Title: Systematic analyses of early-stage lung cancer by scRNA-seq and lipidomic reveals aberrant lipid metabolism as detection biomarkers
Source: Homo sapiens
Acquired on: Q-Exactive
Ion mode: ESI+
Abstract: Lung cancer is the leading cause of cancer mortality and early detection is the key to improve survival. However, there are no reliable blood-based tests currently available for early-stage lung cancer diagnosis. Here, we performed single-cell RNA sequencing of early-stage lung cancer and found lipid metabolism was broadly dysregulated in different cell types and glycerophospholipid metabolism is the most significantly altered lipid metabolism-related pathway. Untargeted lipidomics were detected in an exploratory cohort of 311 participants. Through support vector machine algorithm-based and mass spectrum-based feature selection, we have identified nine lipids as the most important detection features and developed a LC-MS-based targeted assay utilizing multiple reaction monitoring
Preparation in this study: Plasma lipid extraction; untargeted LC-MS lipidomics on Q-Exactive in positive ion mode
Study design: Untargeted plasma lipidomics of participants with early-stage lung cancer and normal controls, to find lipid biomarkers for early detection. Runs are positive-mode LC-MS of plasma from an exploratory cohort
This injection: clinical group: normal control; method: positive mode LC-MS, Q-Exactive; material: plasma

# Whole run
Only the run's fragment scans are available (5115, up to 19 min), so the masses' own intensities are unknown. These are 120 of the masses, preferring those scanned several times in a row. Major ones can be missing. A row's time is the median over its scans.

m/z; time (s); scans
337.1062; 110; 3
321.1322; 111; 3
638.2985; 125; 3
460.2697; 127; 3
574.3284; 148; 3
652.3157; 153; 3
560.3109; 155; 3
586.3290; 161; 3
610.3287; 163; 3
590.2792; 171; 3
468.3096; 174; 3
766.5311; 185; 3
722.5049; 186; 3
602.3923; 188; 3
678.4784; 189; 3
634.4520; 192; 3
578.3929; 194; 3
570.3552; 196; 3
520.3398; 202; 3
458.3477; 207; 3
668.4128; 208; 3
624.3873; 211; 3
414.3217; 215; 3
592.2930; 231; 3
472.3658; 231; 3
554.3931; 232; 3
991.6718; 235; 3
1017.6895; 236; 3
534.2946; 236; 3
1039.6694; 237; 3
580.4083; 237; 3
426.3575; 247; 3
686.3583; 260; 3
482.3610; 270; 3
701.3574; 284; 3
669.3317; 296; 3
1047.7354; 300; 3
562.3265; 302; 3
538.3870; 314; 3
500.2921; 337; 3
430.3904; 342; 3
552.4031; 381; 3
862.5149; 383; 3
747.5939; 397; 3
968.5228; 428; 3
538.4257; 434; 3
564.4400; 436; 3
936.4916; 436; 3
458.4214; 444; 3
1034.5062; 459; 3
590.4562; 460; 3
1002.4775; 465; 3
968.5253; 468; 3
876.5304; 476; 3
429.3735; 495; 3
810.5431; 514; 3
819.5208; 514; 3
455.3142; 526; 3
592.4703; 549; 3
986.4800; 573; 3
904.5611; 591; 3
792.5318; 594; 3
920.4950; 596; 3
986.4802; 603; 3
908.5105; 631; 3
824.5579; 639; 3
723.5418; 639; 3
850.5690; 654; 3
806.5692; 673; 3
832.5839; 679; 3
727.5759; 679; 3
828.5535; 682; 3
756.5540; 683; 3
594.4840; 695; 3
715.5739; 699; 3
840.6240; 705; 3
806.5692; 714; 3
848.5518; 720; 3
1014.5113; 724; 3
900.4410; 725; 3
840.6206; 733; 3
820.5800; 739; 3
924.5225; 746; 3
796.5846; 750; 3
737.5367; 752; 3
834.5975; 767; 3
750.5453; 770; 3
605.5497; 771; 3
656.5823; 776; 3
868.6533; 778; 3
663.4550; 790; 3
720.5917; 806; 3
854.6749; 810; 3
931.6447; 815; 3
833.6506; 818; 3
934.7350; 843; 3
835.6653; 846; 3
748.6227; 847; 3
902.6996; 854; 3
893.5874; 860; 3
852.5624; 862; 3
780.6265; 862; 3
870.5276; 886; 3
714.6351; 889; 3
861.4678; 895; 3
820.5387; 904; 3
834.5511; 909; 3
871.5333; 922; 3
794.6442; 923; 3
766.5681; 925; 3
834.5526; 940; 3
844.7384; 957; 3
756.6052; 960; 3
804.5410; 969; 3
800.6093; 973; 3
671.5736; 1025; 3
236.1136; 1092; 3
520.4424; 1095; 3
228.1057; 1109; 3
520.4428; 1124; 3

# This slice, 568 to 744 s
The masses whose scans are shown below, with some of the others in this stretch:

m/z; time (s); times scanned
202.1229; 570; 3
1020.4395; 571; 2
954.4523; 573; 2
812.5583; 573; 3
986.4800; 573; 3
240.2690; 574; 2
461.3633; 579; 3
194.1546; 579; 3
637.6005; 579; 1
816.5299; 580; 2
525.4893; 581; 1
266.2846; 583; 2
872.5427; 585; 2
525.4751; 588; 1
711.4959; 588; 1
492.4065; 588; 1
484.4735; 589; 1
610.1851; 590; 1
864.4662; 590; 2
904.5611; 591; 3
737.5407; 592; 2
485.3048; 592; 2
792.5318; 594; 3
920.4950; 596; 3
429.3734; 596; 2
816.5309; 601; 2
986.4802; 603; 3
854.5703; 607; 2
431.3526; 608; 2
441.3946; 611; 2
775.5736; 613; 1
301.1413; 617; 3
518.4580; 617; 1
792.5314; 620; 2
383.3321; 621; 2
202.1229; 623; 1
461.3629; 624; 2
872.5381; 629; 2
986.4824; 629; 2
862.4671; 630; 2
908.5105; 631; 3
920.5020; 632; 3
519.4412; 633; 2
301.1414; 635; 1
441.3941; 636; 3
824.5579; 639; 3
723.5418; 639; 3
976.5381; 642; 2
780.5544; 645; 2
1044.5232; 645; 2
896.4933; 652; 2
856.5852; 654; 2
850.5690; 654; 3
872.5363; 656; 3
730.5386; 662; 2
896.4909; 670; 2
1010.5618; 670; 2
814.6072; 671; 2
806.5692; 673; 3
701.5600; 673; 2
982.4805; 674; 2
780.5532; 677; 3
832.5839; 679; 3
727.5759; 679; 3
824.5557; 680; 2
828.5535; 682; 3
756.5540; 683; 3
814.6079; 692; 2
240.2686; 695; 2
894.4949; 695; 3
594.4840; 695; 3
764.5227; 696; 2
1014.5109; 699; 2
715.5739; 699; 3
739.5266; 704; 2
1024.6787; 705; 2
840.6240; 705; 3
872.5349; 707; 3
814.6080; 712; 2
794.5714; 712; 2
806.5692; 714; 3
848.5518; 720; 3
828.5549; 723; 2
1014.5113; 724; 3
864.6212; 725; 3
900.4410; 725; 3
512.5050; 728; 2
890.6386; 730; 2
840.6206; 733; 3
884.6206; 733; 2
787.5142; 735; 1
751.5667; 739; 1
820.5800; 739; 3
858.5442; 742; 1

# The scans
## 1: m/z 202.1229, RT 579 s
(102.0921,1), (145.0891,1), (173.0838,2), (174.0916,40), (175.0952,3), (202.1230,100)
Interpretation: Tentatively 6-ethoxy-2,4-dimethylquinoline, CCOc1ccc2nc(C)cc(C)c2c1 (C13H15NO, [M+H]+). Class: Quinolines and derivatives.
Annotated peaks: 202.1230 = C13H16NO+ (precursor); 174.0916 = C11H12NO+ (loss of C2H4)
Candidates for C13H15NO [M+H]+, with the chance of each: 6-ethoxy-2,4-dimethylquinoline, CCOc1ccc2nc(C)cc(C)c2c1, p=0.67; other, p=0.33

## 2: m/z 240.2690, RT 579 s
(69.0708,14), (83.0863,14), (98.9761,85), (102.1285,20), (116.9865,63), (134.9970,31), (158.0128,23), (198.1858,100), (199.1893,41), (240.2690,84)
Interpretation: The ion is C16H34N+. A better scan would help confirm this. Much of the strong signal is not assigned to this ion.

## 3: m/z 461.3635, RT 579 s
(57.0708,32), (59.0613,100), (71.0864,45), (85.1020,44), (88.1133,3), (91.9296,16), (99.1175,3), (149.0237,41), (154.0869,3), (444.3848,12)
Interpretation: The ion is C29H49O4+. A better scan would help confirm this.
Annotated peaks: 149.0237 = C8H5O3+; 85.1020 = C6H13+; 71.0864 = C5H11+; 57.0708 = C4H9+

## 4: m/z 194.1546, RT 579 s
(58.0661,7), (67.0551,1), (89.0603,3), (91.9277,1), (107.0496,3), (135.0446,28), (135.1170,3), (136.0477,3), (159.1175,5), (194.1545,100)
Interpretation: C12H20NO+; most likely C12H19NO as [M+H]+. No structure assigned.

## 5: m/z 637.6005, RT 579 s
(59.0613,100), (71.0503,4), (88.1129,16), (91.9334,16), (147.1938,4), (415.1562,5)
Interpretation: By mass alone: 88.1129 C5H14N+, 59.0613 C2H7N2+. Candidate ion formulas, none certain: C43H77N2O+ 0.24.

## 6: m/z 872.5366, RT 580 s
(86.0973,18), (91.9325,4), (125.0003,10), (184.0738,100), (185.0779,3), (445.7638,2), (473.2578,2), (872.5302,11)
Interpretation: Tentative composition C47H80NNaO10P+. This ion alone may not settle the call.
Annotated peaks: 86.0973 = C5H12N+

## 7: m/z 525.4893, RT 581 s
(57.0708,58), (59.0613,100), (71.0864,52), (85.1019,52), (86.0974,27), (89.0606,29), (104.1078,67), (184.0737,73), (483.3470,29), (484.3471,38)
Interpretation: By mass alone: 104.1078 C5H14NO+, 89.0606 C4H9O2+, 86.0974 C5H12N+, 85.1019 C6H13+, 71.0864 C5H11+, 59.0613 C2H7N2+, 57.0708 C4H9+. Possible markers: 104.1078 (choline), 89.0606 (polyethylene glycol unit).

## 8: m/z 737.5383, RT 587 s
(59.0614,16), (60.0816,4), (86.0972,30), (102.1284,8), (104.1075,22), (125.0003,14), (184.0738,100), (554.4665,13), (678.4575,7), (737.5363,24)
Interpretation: By mass alone: 104.1075 C5H14NO+, 102.1284 C6H16N+, 86.0972 C5H12N+, 59.0614 C2H7N2+. Possible markers: 104.1075 (choline).

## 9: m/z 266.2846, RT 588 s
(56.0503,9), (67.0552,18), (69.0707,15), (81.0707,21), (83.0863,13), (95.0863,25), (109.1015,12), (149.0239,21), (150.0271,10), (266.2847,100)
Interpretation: C18H36N+; most likely C18H35N as [M+H]+. No structure assigned.
Annotated peaks: 266.2847 = C18H36N+ (precursor); 109.1015 = C8H13+; 95.0863 = C7H11+; 83.0863 = C6H11+; 81.0707 = C6H9+; 69.0707 = C5H9+; 67.0552 = C5H7+; 56.0503 = C3H6N+
Candidates for C18H35N [M+H]+, with the chance of each: octadeca-9,12-dien-1-amine, CCCCCC=CCC=CCCCCCCCCN, p=0.17; other, p=0.83

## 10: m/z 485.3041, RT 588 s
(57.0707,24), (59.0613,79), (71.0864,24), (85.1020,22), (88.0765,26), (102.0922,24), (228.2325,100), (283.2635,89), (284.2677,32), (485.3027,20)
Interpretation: By mass alone: 88.0765 C4H10NO+, 85.1020 C6H13+, 71.0864 C5H11+, 59.0613 C2H7N2+, 57.0707 C4H9+. Candidate ion formulas, none certain: C25H45N2O5S+ 0.17.

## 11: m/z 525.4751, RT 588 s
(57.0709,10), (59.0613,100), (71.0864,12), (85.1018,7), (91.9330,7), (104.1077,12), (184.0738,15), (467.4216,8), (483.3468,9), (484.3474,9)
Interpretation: By mass alone: 104.1077 C5H14NO+, 85.1018 C6H13+, 71.0864 C5H11+, 59.0613 C2H7N2+, 57.0709 C4H9+. Candidate ion formulas, none certain: C30H61N4O3+ 0.15.

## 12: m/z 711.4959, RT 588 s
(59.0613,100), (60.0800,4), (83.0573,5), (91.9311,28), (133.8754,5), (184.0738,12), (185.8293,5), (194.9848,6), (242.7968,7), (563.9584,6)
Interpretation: Tentative composition C40H72O8P+. This ion alone may not settle the call. Much of the strong signal is not assigned to this ion.

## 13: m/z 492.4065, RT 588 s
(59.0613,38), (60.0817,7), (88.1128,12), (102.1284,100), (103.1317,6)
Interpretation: Tentative composition C30H54NO4+.
Annotated peaks: 102.1284 = C6H16N+; 88.1128 = C5H14N+; 60.0817 = C3H10N+

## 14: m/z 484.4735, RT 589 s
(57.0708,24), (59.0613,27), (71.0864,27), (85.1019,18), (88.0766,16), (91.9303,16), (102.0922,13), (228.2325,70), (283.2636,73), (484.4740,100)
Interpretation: Tentative composition C30H62NO3+.
Annotated peaks: 484.4740 = C30H62NO3+ (precursor); 283.2636 = C18H35O2+; 228.2325 = C14H30NO+; 85.1019 = C6H13+; 71.0864 = C5H11+; 57.0708 = C4H9+

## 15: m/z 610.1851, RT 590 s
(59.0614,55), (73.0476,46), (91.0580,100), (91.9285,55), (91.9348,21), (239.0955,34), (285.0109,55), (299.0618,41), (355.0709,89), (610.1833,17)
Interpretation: Reads as siloxane background ion.

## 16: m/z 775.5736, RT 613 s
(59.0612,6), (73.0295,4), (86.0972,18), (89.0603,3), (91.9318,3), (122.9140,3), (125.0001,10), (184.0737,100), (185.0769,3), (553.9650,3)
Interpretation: C45H80N2O6P+; most likely C45H79N2O6P as [M+H]+. No structure assigned.
Annotated peaks: 86.0972 = C5H12N+; 59.0612 = C2H7N2+

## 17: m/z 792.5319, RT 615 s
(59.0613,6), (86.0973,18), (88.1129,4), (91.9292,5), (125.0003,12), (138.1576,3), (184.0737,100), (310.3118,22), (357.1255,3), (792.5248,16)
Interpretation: By mass alone: 86.0973 C5H12N+, 59.0613 C2H7N2+.

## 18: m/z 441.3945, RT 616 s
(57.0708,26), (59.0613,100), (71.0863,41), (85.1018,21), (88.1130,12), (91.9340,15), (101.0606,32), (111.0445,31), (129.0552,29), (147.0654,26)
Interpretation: C27H53O4+; most likely C27H52O4 as [M+H]+. No structure assigned. Class: Fatty Acyls.
Annotated peaks: 147.0654 = C6H11O4+; 129.0552 = C6H9O3+; 111.0445 = C6H7O2+; 101.0606 = C5H9O2+; 85.1018 = C6H13+; 71.0863 = C5H11+; 57.0708 = C4H9+
Candidates for C27H52O4 [M+H]+, with the chance of each: CCCCCCCCCCCCCOC(=O)CCCCC(=O)OCCCCCCCC (in silico), p=0.14; other, p=0.86

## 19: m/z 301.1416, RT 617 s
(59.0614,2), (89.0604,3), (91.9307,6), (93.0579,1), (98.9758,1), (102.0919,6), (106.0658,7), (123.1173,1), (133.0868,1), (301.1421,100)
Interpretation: By mass alone: 123.1173 C9H15+, 106.0658 C7H8N+, 89.0604 C4H9O2+, 59.0614 C2H7N2+. Possible markers: 89.0604 (polyethylene glycol unit).

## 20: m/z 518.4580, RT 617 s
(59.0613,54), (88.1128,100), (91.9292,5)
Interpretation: By mass alone: 88.1128 C5H14N+, 59.0613 C2H7N2+.

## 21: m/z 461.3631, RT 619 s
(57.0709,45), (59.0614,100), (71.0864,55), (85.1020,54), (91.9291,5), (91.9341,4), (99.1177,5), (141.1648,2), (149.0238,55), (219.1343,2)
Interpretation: The ion is C29H49O4+. Class: Benzene and substituted derivatives.
Annotated peaks: 149.0238 = C8H5O3+; 99.1177 = C7H15+; 85.1020 = C6H13+; 71.0864 = C5H11+; 57.0709 = C4H9+

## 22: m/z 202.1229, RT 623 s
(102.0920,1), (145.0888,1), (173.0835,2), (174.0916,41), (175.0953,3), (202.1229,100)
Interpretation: Tentatively 6-ethoxy-2,4-dimethylquinoline, CCOc1ccc2nc(C)cc(C)c2c1 (C13H15NO, [M+H]+). Class: Quinolines and derivatives.
Annotated peaks: 202.1229 = C13H16NO+ (precursor); 174.0916 = C11H12NO+ (loss of C2H4)
Candidates for C13H15NO [M+H]+, with the chance of each: 6-ethoxy-2,4-dimethylquinoline, CCOc1ccc2nc(C)cc(C)c2c1, p=0.67; other, p=0.33

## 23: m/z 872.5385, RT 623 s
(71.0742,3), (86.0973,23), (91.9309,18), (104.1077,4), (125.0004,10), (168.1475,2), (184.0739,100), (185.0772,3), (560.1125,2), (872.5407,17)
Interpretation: Tentative composition C47H80NNaO10P+. This ion alone may not settle the call.
Annotated peaks: 872.5407 = C47H80NNaO10P+ (precursor); 86.0973 = C5H12N+

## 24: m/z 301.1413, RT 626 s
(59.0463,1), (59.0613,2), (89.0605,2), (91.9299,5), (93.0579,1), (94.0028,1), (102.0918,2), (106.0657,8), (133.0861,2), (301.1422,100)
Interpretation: By mass alone: 106.0657 C7H8N+, 89.0605 C4H9O2+, 59.0613 C2H7N2+. Possible markers: 89.0605 (polyethylene glycol unit).

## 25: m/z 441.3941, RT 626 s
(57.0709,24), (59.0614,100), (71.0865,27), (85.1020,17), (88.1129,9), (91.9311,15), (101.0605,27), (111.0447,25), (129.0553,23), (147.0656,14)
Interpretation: C27H53O4+; most likely C27H52O4 as [M+H]+. No structure assigned. Class: Fatty Acyls.
Annotated peaks: 147.0656 = C6H11O4+; 129.0553 = C6H9O3+; 111.0447 = C6H7O2+; 101.0605 = C5H9O2+; 85.1020 = C6H13+; 71.0865 = C5H11+; 57.0709 = C4H9+
Candidates for C27H52O4 [M+H]+, with the chance of each: CCCCCCCCCCCCCOC(=O)CCCCC(=O)OCCCCCCCC (in silico), p=0.14; other, p=0.86

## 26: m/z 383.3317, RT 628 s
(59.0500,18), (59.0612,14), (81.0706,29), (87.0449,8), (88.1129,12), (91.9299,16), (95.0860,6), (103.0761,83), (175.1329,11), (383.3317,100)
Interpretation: Tentative composition C27H43O+. This spectrum alone may not be enough to confirm it.

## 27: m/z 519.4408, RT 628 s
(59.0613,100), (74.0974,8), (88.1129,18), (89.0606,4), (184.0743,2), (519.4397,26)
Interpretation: The ion is C31H60NaO4+. This ion alone may not settle the call. Much of the strong signal is not assigned to this ion.

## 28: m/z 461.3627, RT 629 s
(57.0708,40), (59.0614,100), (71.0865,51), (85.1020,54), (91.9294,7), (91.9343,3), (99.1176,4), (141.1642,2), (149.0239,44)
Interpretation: The ion is C29H49O4+. Class: Benzene and substituted derivatives.
Annotated peaks: 149.0239 = C8H5O3+; 85.1020 = C6H13+; 71.0865 = C5H11+; 57.0708 = C4H9+

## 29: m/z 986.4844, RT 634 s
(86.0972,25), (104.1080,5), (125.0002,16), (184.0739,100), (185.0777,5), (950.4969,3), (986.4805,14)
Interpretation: By mass alone: 104.1080 C5H14NO+, 86.0972 C5H12N+.

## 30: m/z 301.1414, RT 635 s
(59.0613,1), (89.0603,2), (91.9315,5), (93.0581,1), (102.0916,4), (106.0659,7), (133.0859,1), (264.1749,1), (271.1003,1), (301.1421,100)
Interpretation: By mass alone: 106.0659 C7H8N+, 89.0603 C4H9O2+, 59.0613 C2H7N2+. Possible markers: 89.0603 (polyethylene glycol unit).

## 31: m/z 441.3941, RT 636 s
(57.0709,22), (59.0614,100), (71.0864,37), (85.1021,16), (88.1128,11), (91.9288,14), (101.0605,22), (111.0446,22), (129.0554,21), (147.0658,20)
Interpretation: C27H53O4+; most likely C27H52O4 as [M+H]+. No structure assigned. Class: Fatty Acyls.
Annotated peaks: 147.0658 = C6H11O4+; 129.0554 = C6H9O3+; 111.0446 = C6H7O2+; 101.0605 = C5H9O2+; 85.1021 = C6H13+; 71.0864 = C5H11+; 57.0709 = C4H9+
Candidates for C27H52O4 [M+H]+, with the chance of each: CCCCCCCCCCCCCOC(=O)CCCCC(=O)OCCCCCCCC (in silico), p=0.14; other, p=0.86

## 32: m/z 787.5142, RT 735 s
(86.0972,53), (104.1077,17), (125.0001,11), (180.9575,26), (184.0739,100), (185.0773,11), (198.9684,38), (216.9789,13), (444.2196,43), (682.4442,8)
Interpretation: By mass alone: 104.1077 C5H14NO+, 86.0972 C5H12N+. Possible markers: 104.1077 (choline).

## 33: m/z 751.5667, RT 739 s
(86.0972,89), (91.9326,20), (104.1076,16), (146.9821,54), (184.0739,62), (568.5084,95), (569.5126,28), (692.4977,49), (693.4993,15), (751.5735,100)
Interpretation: Tentative: SM 36:2;O2 (C41H81N2O6P, [M+Na]+). Compound class: sphingomyelin.
Annotated peaks: 751.5735 = C41H81N2NaO6P+ (precursor); 86.0972 = C5H12N+

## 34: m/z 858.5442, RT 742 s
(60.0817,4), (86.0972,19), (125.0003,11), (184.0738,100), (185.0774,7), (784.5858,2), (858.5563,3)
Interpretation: Tentative composition C47H82KNO8P+.
Annotated peaks: 858.5563 = C47H82KNO8P+ (precursor); 86.0972 = C5H12N+

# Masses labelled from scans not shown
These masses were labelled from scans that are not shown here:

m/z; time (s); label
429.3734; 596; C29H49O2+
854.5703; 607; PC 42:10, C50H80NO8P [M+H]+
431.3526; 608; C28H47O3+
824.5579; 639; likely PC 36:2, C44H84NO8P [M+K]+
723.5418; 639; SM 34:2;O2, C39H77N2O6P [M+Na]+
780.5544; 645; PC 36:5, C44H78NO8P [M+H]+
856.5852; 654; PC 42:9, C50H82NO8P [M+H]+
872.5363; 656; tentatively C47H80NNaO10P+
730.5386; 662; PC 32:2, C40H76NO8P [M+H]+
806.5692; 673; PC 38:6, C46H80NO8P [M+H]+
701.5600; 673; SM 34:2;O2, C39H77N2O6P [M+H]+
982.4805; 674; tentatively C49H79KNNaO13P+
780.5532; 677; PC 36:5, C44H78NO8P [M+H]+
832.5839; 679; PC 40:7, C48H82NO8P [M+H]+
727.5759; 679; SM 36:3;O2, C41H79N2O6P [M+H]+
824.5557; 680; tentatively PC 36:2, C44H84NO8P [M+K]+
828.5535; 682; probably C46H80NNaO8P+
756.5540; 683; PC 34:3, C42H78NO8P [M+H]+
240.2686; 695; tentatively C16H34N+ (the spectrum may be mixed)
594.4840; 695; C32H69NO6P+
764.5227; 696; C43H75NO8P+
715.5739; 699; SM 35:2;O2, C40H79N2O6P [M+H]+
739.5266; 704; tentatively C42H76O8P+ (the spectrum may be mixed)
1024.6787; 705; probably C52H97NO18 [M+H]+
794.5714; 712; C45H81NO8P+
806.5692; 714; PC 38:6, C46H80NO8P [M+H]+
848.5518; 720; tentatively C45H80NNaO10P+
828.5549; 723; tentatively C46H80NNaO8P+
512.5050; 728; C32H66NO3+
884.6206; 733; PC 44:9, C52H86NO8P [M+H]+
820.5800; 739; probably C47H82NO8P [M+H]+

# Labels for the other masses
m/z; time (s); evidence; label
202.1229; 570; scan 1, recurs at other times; tentatively 6-ethoxy-2,4-dimethylquinoline, C13H15NO [M+H]+ (perhaps background, or a peak's tail)
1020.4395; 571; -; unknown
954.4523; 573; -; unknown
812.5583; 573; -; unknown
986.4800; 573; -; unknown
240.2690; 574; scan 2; probably C16H34N+ (the spectrum may be mixed)
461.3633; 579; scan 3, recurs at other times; probably C29H49O4+ (perhaps background, or a peak's tail)
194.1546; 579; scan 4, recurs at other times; probably C12H19NO [M+H]+ (perhaps background, or a peak's tail)
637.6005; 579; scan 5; unknown
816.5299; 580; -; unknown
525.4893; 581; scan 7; unknown
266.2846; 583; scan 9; probably C18H35N [M+H]+
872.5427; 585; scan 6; tentatively C47H80NNaO10P+
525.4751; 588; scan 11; unknown
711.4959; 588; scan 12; tentatively C40H72O8P+ (the spectrum may be mixed)
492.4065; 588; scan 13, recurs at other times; tentatively C30H54NO4+ (perhaps background, or a peak's tail)
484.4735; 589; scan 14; tentatively C30H62NO3+
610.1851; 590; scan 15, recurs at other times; probably a siloxane background ion (perhaps background, or a peak's tail)
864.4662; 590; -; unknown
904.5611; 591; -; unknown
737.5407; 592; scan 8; unknown
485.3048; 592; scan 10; unknown
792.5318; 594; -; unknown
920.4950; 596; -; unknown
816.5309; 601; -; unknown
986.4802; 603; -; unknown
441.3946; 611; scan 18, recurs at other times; probably C27H52O4 [M+H]+ (perhaps background, or a peak's tail)
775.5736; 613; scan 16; probably C45H79N2O6P [M+H]+
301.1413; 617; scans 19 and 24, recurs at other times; unknown (perhaps background, or a peak's tail)
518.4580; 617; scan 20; unknown
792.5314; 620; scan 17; unknown
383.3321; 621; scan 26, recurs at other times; tentatively C27H43O+ (perhaps background, or a peak's tail)
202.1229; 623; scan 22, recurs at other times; tentatively 6-ethoxy-2,4-dimethylquinoline, C13H15NO [M+H]+ (perhaps background, or a peak's tail)
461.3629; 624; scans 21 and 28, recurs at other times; C29H49O4+ (perhaps background, or a peak's tail)
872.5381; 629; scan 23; tentatively C47H80NNaO10P+
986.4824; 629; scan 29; unknown
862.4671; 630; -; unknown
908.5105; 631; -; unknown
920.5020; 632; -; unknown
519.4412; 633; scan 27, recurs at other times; probably C31H60NaO4+ (the spectrum may be mixed) (perhaps background, or a peak's tail)
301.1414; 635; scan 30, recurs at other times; unknown (perhaps background, or a peak's tail)
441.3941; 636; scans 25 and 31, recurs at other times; probably C27H52O4 [M+H]+ (perhaps background, or a peak's tail)
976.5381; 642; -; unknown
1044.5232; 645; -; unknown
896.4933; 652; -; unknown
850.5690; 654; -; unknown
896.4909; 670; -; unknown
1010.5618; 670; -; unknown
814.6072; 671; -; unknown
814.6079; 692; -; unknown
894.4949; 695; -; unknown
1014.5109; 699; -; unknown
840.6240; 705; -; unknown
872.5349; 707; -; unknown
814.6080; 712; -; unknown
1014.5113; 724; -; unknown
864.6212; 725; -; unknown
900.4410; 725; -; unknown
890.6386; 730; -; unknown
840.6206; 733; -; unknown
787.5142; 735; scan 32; unknown
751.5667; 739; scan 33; tentatively SM 36:2;O2 or an isomer, C41H81N2O6P [M+Na]+
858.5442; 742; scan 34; tentatively C47H82KNO8P+